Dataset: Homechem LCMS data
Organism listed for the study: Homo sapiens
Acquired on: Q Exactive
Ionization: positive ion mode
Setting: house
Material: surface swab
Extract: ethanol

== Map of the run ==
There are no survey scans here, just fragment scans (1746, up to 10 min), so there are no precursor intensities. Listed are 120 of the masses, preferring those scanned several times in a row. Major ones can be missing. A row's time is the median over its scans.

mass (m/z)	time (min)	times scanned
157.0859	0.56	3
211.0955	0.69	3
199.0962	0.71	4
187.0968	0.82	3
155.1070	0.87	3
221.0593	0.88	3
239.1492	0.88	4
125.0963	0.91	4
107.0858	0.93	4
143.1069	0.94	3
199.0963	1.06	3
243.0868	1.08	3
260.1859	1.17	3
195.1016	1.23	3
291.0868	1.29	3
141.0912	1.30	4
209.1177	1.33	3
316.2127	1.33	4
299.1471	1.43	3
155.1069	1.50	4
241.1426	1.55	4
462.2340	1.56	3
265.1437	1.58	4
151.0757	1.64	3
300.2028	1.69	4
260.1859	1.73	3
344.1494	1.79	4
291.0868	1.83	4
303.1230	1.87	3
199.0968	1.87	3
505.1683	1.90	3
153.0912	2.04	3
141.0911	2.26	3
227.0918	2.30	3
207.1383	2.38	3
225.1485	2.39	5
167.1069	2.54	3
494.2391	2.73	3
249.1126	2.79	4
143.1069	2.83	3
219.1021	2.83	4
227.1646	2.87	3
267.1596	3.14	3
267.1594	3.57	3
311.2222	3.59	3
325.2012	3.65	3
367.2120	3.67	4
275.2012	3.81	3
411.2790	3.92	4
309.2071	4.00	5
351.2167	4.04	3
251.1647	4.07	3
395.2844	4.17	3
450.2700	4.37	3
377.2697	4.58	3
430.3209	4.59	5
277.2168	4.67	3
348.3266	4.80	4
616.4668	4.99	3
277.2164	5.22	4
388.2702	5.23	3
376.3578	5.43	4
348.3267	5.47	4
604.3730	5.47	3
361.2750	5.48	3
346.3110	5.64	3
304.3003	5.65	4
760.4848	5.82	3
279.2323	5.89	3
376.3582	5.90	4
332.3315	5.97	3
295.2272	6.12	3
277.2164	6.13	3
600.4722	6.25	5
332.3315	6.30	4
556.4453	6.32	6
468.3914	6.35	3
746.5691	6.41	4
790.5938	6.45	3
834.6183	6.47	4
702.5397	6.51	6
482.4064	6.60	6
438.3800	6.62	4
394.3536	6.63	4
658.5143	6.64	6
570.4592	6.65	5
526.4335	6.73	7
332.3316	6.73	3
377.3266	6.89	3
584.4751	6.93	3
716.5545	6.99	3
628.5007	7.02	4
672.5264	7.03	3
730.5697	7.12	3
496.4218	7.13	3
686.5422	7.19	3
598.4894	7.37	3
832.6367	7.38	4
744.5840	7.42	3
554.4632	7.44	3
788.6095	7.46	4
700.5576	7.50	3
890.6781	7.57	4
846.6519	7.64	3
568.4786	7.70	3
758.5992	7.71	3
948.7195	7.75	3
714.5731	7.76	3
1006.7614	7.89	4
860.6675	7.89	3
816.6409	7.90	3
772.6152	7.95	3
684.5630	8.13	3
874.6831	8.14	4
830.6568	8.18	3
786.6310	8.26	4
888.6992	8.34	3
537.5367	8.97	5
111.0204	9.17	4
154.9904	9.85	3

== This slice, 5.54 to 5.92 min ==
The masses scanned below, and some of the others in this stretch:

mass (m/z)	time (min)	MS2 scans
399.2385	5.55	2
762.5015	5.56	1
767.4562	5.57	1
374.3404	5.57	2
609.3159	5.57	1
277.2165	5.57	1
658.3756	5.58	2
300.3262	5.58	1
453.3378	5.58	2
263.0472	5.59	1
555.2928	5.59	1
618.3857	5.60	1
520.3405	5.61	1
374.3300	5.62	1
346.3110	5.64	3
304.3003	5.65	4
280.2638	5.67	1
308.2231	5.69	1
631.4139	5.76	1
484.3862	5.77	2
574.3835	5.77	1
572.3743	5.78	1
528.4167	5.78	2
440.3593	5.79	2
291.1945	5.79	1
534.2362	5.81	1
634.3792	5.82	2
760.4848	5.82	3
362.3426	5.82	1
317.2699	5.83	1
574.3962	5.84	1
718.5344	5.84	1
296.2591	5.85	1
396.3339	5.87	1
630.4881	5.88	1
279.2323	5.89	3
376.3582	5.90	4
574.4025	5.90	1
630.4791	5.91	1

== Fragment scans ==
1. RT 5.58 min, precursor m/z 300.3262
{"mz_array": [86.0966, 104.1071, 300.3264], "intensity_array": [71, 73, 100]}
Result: Ion formula C19H42NO+; adduct and structure open. Likely class: Organonitrogen compounds.
Peaks:
  86.0966 C5H12N+
  104.1071 C5H14NO+ loss of C14H28
  300.3264 C19H42NO+ (precursor)

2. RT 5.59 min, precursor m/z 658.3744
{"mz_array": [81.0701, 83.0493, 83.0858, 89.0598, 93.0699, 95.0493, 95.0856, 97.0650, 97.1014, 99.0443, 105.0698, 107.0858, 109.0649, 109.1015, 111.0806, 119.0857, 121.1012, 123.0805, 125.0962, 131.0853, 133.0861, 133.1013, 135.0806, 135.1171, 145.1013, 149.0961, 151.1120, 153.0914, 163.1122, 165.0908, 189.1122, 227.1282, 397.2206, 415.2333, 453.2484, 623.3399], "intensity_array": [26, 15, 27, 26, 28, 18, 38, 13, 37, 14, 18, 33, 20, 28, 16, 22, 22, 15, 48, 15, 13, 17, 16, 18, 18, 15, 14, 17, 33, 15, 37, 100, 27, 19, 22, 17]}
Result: Fragments with one fitting formula: 163.1122 C11H15O+, 153.0914 C9H13O2+, 151.1120 C10H15O+, 149.0961 C10H13O+, 145.1013 C11H13+, 135.1171 C10H15+, 135.0806 C9H11O+, 133.1013 C10H13+, 133.0861 C6H13O3+, 131.0853 C10H11+, 125.0962 C8H13O+, 123.0805 C8H11O+, 121.1012 C9H13+, 119.0857 C9H11+, 111.0806 C7H11O+, 109.1015 C8H13+, 109.0649 C7H9O+, 107.0858 C8H11+, 105.0698 C8H9+, 99.0443 C5H7O2+, 97.1014 C7H13+, 97.0650 C6H9O+, 95.0856 C7H11+, 95.0493 C6H7O+, 93.0699 C7H9+, 89.0598 C4H9O2+, 83.0858 C6H11+, 83.0493 C5H7O+, 81.0701 C6H9+.

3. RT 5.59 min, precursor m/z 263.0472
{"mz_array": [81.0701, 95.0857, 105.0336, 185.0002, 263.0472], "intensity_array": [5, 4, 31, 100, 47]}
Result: Mass differences fit C6H6 to 185.0002. Formula candidates: C13H12O4P+ 0.69; C14H12ClO3+ 0.17; C15H12KO2+ 0.09. Top candidate: [M+H]+ of C13H11O4P. If C13H12O4P+: fragments: 185.0002 C7H6O4P+, 105.0336 C7H5O+.

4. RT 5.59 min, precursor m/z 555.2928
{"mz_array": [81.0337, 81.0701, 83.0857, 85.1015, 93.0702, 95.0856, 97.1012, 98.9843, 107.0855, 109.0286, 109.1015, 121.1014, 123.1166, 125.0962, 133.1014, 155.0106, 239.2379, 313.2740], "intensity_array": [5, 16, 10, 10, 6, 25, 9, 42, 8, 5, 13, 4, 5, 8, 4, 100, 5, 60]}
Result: Likely the lipid LPI 16:0 (C25H49O12P, [M+H-H2O]+).
Peaks:
  81.0337 C5H5O+
  81.0701 C6H9+
  83.0857 C6H11+
  85.1015 C6H13+
  93.0702 C7H9+
  95.0856 C7H11+
  97.1012 C7H13+
  98.9843 H4O4P+
  107.0855 C8H11+
  109.0286 C6H5O2+
  109.1015 C8H13+
  121.1014 C9H13+
  123.1166 C9H15+
  125.0962 C8H13O+
  133.1014 C10H13+
  155.0106 C3H8O5P+
  239.2379 C16H31O+
  313.2740 C19H37O3+

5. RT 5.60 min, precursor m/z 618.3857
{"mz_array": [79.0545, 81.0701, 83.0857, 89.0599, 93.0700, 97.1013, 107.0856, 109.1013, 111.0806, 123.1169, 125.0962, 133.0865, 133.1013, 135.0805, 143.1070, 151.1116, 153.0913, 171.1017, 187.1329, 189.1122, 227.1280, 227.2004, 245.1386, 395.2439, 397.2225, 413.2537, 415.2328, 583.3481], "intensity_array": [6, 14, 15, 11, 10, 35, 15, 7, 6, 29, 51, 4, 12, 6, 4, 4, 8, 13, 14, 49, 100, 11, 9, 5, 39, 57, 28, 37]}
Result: Tentative composition C31H56NO11+.
Peaks:
  79.0545 C6H7+
  81.0701 C6H9+
  83.0857 C6H11+
  89.0599 C4H9O2+
  93.0700 C7H9+
  97.1013 C7H13+
  107.0856 C8H11+
  109.1013 C8H13+
  111.0806 C7H11O+
  123.1169 C9H15+
  125.0962 C8H13O+
  133.0865 C6H13O3+
  133.1013 C10H13+
  135.0805 C9H11O+
  143.1070 C8H15O2+
  151.1116 C10H15O+
  153.0913 C9H13O2+
  171.1017 C9H15O3+
  187.1329 C10H19O3+
  189.1122 C9H17O4+
  227.1280 C12H19O4+
  227.2004 C14H27O2+
  245.1386 C12H21O5+
  395.2439 C22H35O6+
  397.2225 C21H33O7+
  413.2537 C22H37O7+
  415.2328 C21H35O8+
  583.3481 C31H51O10+ loss of H2O + NH3

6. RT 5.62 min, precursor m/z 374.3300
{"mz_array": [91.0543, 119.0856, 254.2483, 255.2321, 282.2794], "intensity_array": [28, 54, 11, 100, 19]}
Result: Fragments with one fitting formula: 119.0856 C9H11+, 91.0543 C7H7+.

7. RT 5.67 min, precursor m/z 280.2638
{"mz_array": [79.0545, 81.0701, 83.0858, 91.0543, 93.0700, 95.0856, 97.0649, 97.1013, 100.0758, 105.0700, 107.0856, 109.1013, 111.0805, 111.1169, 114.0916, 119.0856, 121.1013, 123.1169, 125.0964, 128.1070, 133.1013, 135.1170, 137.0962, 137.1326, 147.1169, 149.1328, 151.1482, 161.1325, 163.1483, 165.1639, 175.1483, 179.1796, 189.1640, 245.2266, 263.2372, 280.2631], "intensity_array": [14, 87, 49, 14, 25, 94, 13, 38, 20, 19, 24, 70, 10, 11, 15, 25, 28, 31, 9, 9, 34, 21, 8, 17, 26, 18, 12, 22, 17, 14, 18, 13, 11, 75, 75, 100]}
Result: Ion formula C18H34NO+; adduct and structure open. Likely class: Fatty Acyls.
Peaks:
  79.0545 C6H7+
  81.0701 C6H9+ loss of C12H25NO
  83.0858 C6H11+ loss of C12H23NO
  91.0543 C7H7+
  93.0700 C7H9+ loss of C11H25NO
  95.0856 C7H11+ loss of C11H23NO
  97.0649 C6H9O+ loss of C12H25N
  97.1013 C7H13+ loss of C11H21NO
  100.0758 C5H10NO+ loss of C13H24
  105.0700 C8H9+
  107.0856 C8H11+ loss of C10H23NO
  109.1013 C8H13+ loss of C10H21NO
  111.0805 C7H11O+ loss of C11H23N
  111.1169 C8H15+ loss of C10H19NO
  114.0916 C6H12NO+ loss of C12H22
  119.0856 C9H11+
  121.1013 C9H13+ loss of C9H21NO
  123.1169 C9H15+ loss of C9H19NO
  125.0964 C8H13O+ loss of C10H21N
  128.1070 C7H14NO+ loss of C11H20
  133.1013 C10H13+
  135.1170 C10H15+ loss of C8H19NO
  137.0962 C9H13O+ loss of C9H21N
  137.1326 C10H17+ loss of C8H17NO
  147.1169 C11H15+
  149.1328 C11H17+ loss of C7H17NO
  151.1482 C11H19+ loss of C7H15NO
  163.1483 C12H19+ loss of C6H15NO
  165.1639 C12H21+ loss of C6H13NO
  179.1796 C13H23+ loss of C5H11NO
  245.2266 C18H29+ loss of H2O + NH3
  263.2372 C18H31O+ loss of NH3
  280.2631 C18H34NO+ (precursor)

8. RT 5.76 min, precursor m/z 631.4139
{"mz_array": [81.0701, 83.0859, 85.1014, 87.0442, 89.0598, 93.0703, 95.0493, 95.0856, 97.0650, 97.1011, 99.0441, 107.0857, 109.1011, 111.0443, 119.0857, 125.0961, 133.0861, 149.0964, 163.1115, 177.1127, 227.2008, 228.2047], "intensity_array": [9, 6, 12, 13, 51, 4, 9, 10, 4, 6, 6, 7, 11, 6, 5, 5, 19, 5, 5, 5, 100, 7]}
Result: Fragments with one fitting formula: 133.0861 C6H13O3+, 125.0961 C8H13O+, 111.0443 C6H7O2+, 109.1011 C8H13+, 107.0857 C8H11+, 99.0441 C5H7O2+, 97.1011 C7H13+, 95.0856 C7H11+, 95.0493 C6H7O+, 89.0598 C4H9O2+, 87.0442 C4H7O2+, 85.1014 C6H13+, 83.0859 C6H11+, 81.0701 C6H9+.

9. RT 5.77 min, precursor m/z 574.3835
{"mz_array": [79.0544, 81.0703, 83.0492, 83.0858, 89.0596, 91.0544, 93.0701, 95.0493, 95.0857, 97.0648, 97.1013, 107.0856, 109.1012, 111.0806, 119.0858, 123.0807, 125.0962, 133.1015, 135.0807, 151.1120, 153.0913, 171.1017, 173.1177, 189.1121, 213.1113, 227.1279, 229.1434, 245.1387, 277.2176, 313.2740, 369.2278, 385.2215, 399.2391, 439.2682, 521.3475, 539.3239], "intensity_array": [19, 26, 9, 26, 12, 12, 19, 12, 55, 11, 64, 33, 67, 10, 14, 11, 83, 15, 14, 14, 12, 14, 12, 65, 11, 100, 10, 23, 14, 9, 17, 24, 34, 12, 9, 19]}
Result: Fragments with one fitting formula: 173.1177 C9H17O3+, 171.1017 C9H15O3+, 153.0913 C9H13O2+, 151.1120 C10H15O+, 135.0807 C9H11O+, 133.1015 C10H13+, 125.0962 C8H13O+, 123.0807 C8H11O+, 119.0858 C9H11+, 111.0806 C7H11O+, 109.1012 C8H13+, 107.0856 C8H11+, 97.1013 C7H13+, 97.0648 C6H9O+, 95.0857 C7H11+, 95.0493 C6H7O+, 93.0701 C7H9+, 91.0544 C7H7+, 89.0596 C4H9O2+, 83.0858 C6H11+, 83.0492 C5H7O+, 81.0703 C6H9+, 79.0544 C6H7+. Formula candidates: C30H53N3NaO6+ 0.15.

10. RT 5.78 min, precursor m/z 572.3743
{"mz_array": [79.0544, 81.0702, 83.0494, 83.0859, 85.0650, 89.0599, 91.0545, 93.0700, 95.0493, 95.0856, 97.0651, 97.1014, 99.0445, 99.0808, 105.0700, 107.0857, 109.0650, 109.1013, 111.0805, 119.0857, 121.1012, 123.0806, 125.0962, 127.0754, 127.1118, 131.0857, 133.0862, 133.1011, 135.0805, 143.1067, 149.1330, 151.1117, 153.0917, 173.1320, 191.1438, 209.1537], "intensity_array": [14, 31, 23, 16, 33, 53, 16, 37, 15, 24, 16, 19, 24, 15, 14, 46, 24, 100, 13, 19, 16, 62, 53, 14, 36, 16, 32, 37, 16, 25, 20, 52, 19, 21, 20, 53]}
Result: Fragments with one fitting formula: 153.0917 C9H13O2+, 151.1117 C10H15O+, 149.1330 C11H17+, 143.1067 C8H15O2+, 135.0805 C9H11O+, 133.1011 C10H13+, 133.0862 C6H13O3+, 131.0857 C10H11+, 127.1118 C8H15O+, 127.0754 C7H11O2+, 125.0962 C8H13O+, 123.0806 C8H11O+, 121.1012 C9H13+, 119.0857 C9H11+, 111.0805 C7H11O+, 109.1013 C8H13+, 109.0650 C7H9O+, 107.0857 C8H11+, 105.0700 C8H9+, 99.0808 C6H11O+, 99.0445 C5H7O2+, 97.1014 C7H13+, 97.0651 C6H9O+, 95.0856 C7H11+, 95.0493 C6H7O+, 93.0700 C7H9+, 91.0545 C7H7+, 89.0599 C4H9O2+, 85.0650 C5H9O+, 83.0859 C6H11+, 83.0494 C5H7O+, 81.0702 C6H9+, 79.0544 C6H7+.

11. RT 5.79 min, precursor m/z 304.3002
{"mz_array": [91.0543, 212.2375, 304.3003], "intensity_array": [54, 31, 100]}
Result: Benzododecinium, CCCCCCCCCCCC[N+](C)(C)Cc1ccccc1 or a close isomer (C21H38N, [M]+). Likely class: Benzene and substituted derivatives.
Peaks:
  91.0543 C7H7+
  212.2375 C14H30N+ loss of C7H8
  304.3003 C21H38N+ (precursor)

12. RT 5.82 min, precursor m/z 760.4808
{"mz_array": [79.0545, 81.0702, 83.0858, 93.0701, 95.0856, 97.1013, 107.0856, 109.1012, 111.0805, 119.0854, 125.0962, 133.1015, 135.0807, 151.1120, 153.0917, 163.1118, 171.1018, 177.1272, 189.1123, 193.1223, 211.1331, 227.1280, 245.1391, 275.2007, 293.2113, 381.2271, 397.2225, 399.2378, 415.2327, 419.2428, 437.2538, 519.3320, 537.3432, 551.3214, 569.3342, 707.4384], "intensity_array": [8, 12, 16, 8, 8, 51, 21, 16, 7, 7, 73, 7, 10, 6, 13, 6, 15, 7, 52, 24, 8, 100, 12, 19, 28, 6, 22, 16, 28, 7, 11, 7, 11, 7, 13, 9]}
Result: Fragments with one fitting formula: 171.1018 C9H15O3+, 163.1118 C11H15O+, 153.0917 C9H13O2+, 151.1120 C10H15O+, 135.0807 C9H11O+, 133.1015 C10H13+, 125.0962 C8H13O+, 119.0854 C9H11+, 111.0805 C7H11O+, 109.1012 C8H13+, 107.0856 C8H11+, 97.1013 C7H13+, 95.0856 C7H11+, 93.0701 C7H9+, 83.0858 C6H11+, 81.0702 C6H9+, 79.0545 C6H7+.

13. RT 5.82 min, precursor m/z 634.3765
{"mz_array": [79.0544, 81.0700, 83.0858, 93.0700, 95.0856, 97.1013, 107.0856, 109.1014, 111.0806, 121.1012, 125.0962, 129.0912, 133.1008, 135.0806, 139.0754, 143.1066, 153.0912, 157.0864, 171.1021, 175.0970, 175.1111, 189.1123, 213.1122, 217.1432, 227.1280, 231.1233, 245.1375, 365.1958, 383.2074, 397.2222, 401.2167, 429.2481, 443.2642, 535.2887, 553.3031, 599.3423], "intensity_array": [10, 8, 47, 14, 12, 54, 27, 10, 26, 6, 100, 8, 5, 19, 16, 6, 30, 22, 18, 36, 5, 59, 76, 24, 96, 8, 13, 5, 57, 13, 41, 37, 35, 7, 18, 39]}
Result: Fragments with one fitting formula: 171.1021 C9H15O3+, 157.0864 C8H13O3+, 143.1066 C8H15O2+, 135.0806 C9H11O+, 129.0912 C7H13O2+, 125.0962 C8H13O+, 121.1012 C9H13+, 111.0806 C7H11O+, 109.1014 C8H13+, 107.0856 C8H11+, 97.1013 C7H13+, 95.0856 C7H11+, 93.0700 C7H9+, 83.0858 C6H11+, 81.0700 C6H9+, 79.0544 C6H7+.

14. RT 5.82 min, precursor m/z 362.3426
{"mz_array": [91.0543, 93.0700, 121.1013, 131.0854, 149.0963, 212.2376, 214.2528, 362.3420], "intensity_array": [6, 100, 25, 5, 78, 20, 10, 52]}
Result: Ion formula C24H44NO+; adduct and structure open.
Peaks:
  91.0543 C7H7+
  93.0700 C7H9+
  121.1013 C9H13+
  131.0854 C10H11+
  149.0963 C10H13O+
  212.2376 C14H30N+ loss of C10H14O
  214.2528 C14H32N+ loss of C10H12O
  362.3420 C24H44NO+ (precursor)

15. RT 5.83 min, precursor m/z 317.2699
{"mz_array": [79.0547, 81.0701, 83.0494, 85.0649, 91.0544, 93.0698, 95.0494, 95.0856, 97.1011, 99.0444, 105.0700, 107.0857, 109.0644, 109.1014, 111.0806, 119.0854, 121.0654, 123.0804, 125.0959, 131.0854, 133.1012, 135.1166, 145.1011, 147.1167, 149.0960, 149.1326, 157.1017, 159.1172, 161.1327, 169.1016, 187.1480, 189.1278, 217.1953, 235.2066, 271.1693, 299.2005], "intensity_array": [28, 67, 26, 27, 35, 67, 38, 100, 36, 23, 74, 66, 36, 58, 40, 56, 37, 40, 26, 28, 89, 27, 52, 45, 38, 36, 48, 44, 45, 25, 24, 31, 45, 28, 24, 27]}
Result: Tentative composition C18H37O4+. A better scan would help confirm this.
Peaks:
  79.0547 C6H7+
  81.0701 C6H9+
  83.0494 C5H7O+
  85.0649 C5H9O+
  91.0544 C7H7+
  93.0698 C7H9+
  95.0494 C6H7O+
  95.0856 C7H11+
  97.1011 C7H13+
  99.0444 C5H7O2+
  105.0700 C8H9+
  107.0857 C8H11+
  109.0644 C7H9O+
  109.1014 C8H13+
  111.0806 C7H11O+
  119.0854 C9H11+
  121.0654 C8H9O+
  123.0804 C8H11O+
  125.0959 C8H13O+
  131.0854 C10H11+
  133.1012 C10H13+
  135.1166 C10H15+
  145.1011 C11H13+
  147.1167 C11H15+
  149.0960 C10H13O+
  149.1326 C11H17+
  159.1172 C12H15+
  161.1327 C12H17+
  217.1953 C16H25+
  235.2066 C16H27O+

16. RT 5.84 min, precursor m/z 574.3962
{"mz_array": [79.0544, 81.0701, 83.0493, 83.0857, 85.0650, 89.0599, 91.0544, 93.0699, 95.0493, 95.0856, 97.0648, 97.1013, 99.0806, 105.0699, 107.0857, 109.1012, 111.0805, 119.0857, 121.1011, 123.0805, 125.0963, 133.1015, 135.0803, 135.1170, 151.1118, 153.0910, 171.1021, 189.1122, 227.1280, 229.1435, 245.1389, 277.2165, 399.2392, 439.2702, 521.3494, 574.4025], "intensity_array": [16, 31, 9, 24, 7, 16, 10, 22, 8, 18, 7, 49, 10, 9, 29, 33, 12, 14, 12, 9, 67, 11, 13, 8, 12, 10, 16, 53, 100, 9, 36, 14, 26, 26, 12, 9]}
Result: Formula candidates: C30H56NO9+ 0.80. If C30H56NO9+: assigned ions: 521.3494 C30H49O7+, 399.2392 C21H35O7+, 277.2165 C18H29O2+, 245.1389 C12H21O5+, 229.1435 C12H21O4+, 227.1280 C12H19O4+, 189.1122 C9H17O4+, 171.1021 C9H15O3+, 153.0910 C9H13O2+, 151.1118 C10H15O+, 135.1170 C10H15+, 135.0803 C9H11O+, 133.1015 C10H13+, 125.0963 C8H13O+, 123.0805 C8H11O+, 121.1011 C9H13+, 119.0857 C9H11+, 111.0805 C7H11O+, 109.1012 C8H13+, 107.0857 C8H11+, 105.0699 C8H9+, 99.0806 C6H11O+, 97.1013 C7H13+, 97.0648 C6H9O+, 95.0856 C7H11+, 95.0493 C6H7O+, 93.0699 C7H9+, 91.0544 C7H7+, 89.0599 C4H9O2+, 85.0650 C5H9O+, 83.0857 C6H11+, 83.0493 C5H7O+, 81.0701 C6H9+, 79.0544 C6H7+.

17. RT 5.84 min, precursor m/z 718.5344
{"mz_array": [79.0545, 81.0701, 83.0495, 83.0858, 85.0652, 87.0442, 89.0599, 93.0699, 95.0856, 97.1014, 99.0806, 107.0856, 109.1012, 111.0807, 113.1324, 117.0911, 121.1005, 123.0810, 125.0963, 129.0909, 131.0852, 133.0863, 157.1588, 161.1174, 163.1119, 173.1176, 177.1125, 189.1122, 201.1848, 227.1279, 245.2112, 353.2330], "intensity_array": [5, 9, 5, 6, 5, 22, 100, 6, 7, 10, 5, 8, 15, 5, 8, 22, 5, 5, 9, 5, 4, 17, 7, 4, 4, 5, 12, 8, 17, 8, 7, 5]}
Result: Fragments with one fitting formula: 173.1176 C9H17O3+, 157.1588 C10H21O+, 133.0863 C6H13O3+, 129.0909 C7H13O2+, 125.0963 C8H13O+, 117.0911 C6H13O2+, 113.1324 C8H17+, 109.1012 C8H13+, 107.0856 C8H11+, 97.1014 C7H13+, 95.0856 C7H11+, 93.0699 C7H9+, 89.0599 C4H9O2+, 87.0442 C4H7O2+, 83.0858 C6H11+, 81.0701 C6H9+.

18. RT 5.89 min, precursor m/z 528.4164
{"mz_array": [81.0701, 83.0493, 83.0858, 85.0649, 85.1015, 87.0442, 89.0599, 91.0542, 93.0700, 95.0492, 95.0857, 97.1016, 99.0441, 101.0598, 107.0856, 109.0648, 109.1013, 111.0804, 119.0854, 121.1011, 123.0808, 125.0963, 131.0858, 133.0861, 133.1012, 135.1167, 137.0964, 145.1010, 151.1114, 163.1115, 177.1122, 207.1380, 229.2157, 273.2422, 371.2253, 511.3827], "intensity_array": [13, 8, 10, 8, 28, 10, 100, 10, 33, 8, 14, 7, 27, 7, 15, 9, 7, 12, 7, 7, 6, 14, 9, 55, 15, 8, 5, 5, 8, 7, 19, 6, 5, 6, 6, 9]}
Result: Fragments with one fitting formula: 145.1010 C11H13+, 137.0964 C9H13O+, 135.1167 C10H15+, 133.1012 C10H13+, 133.0861 C6H13O3+, 131.0858 C10H11+, 125.0963 C8H13O+, 123.0808 C8H11O+, 121.1011 C9H13+, 119.0854 C9H11+, 111.0804 C7H11O+, 109.1013 C8H13+, 109.0648 C7H9O+, 107.0856 C8H11+, 101.0598 C5H9O2+, 99.0441 C5H7O2+, 97.1016 C7H13+, 95.0857 C7H11+, 95.0492 C6H7O+, 93.0700 C7H9+, 91.0542 C7H7+, 89.0599 C4H9O2+, 87.0442 C4H7O2+, 85.1015 C6H13+, 85.0649 C5H9O+, 83.0858 C6H11+, 83.0493 C5H7O+, 81.0701 C6H9+.

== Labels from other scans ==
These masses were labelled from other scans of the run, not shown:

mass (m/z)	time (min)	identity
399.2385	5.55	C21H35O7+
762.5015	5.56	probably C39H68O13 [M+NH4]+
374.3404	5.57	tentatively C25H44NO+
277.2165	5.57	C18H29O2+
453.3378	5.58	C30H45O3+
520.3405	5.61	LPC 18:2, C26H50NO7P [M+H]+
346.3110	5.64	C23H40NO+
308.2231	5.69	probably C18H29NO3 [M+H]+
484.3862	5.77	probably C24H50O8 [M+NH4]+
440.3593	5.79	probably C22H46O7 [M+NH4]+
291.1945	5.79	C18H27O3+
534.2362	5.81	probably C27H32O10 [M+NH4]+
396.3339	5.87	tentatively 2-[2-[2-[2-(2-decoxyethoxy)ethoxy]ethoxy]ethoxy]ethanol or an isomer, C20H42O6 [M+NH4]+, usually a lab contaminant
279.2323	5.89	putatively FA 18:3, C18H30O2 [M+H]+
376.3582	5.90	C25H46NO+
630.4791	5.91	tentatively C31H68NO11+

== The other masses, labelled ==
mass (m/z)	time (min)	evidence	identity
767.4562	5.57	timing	probably [M+Na]+ of the molecule that gives 762.5015 (C39H68O13)
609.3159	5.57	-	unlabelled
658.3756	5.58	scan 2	unlabelled
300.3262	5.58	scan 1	C19H42NO+
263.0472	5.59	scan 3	unlabelled
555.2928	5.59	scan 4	likely LPI 16:0, C25H49O12P [M+H-H2O]+
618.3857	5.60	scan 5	tentatively C31H56NO11+
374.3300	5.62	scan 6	unlabelled
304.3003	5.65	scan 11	Benzododecinium or an isomer, C21H38N [M]+, usually a lab contaminant
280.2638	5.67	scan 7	C18H34NO+
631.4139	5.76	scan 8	unlabelled
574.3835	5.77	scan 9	unlabelled
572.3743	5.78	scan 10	unlabelled
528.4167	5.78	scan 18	unlabelled
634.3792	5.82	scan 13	unlabelled
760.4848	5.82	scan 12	unlabelled
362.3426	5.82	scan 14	C24H44NO+
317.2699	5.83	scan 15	tentatively C18H37O4+
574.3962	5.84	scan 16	unlabelled
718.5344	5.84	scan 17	unlabelled
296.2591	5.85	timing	probably [M+NH4]+ of the molecule that gives 279.2323 (putatively FA 18:3)
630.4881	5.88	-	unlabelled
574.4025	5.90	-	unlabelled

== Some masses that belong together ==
- At 5.56 min, 2 masses probably come from one molecule, C39H68O13: 762.5015 [M+NH4]+ and 767.4562 [M+Na]+.
- At 5.89 min, 2 masses probably come from one molecule, putatively FA 18:3 (C18H30O2): 279.2323 [M+H]+ and 296.2591 [M+NH4]+.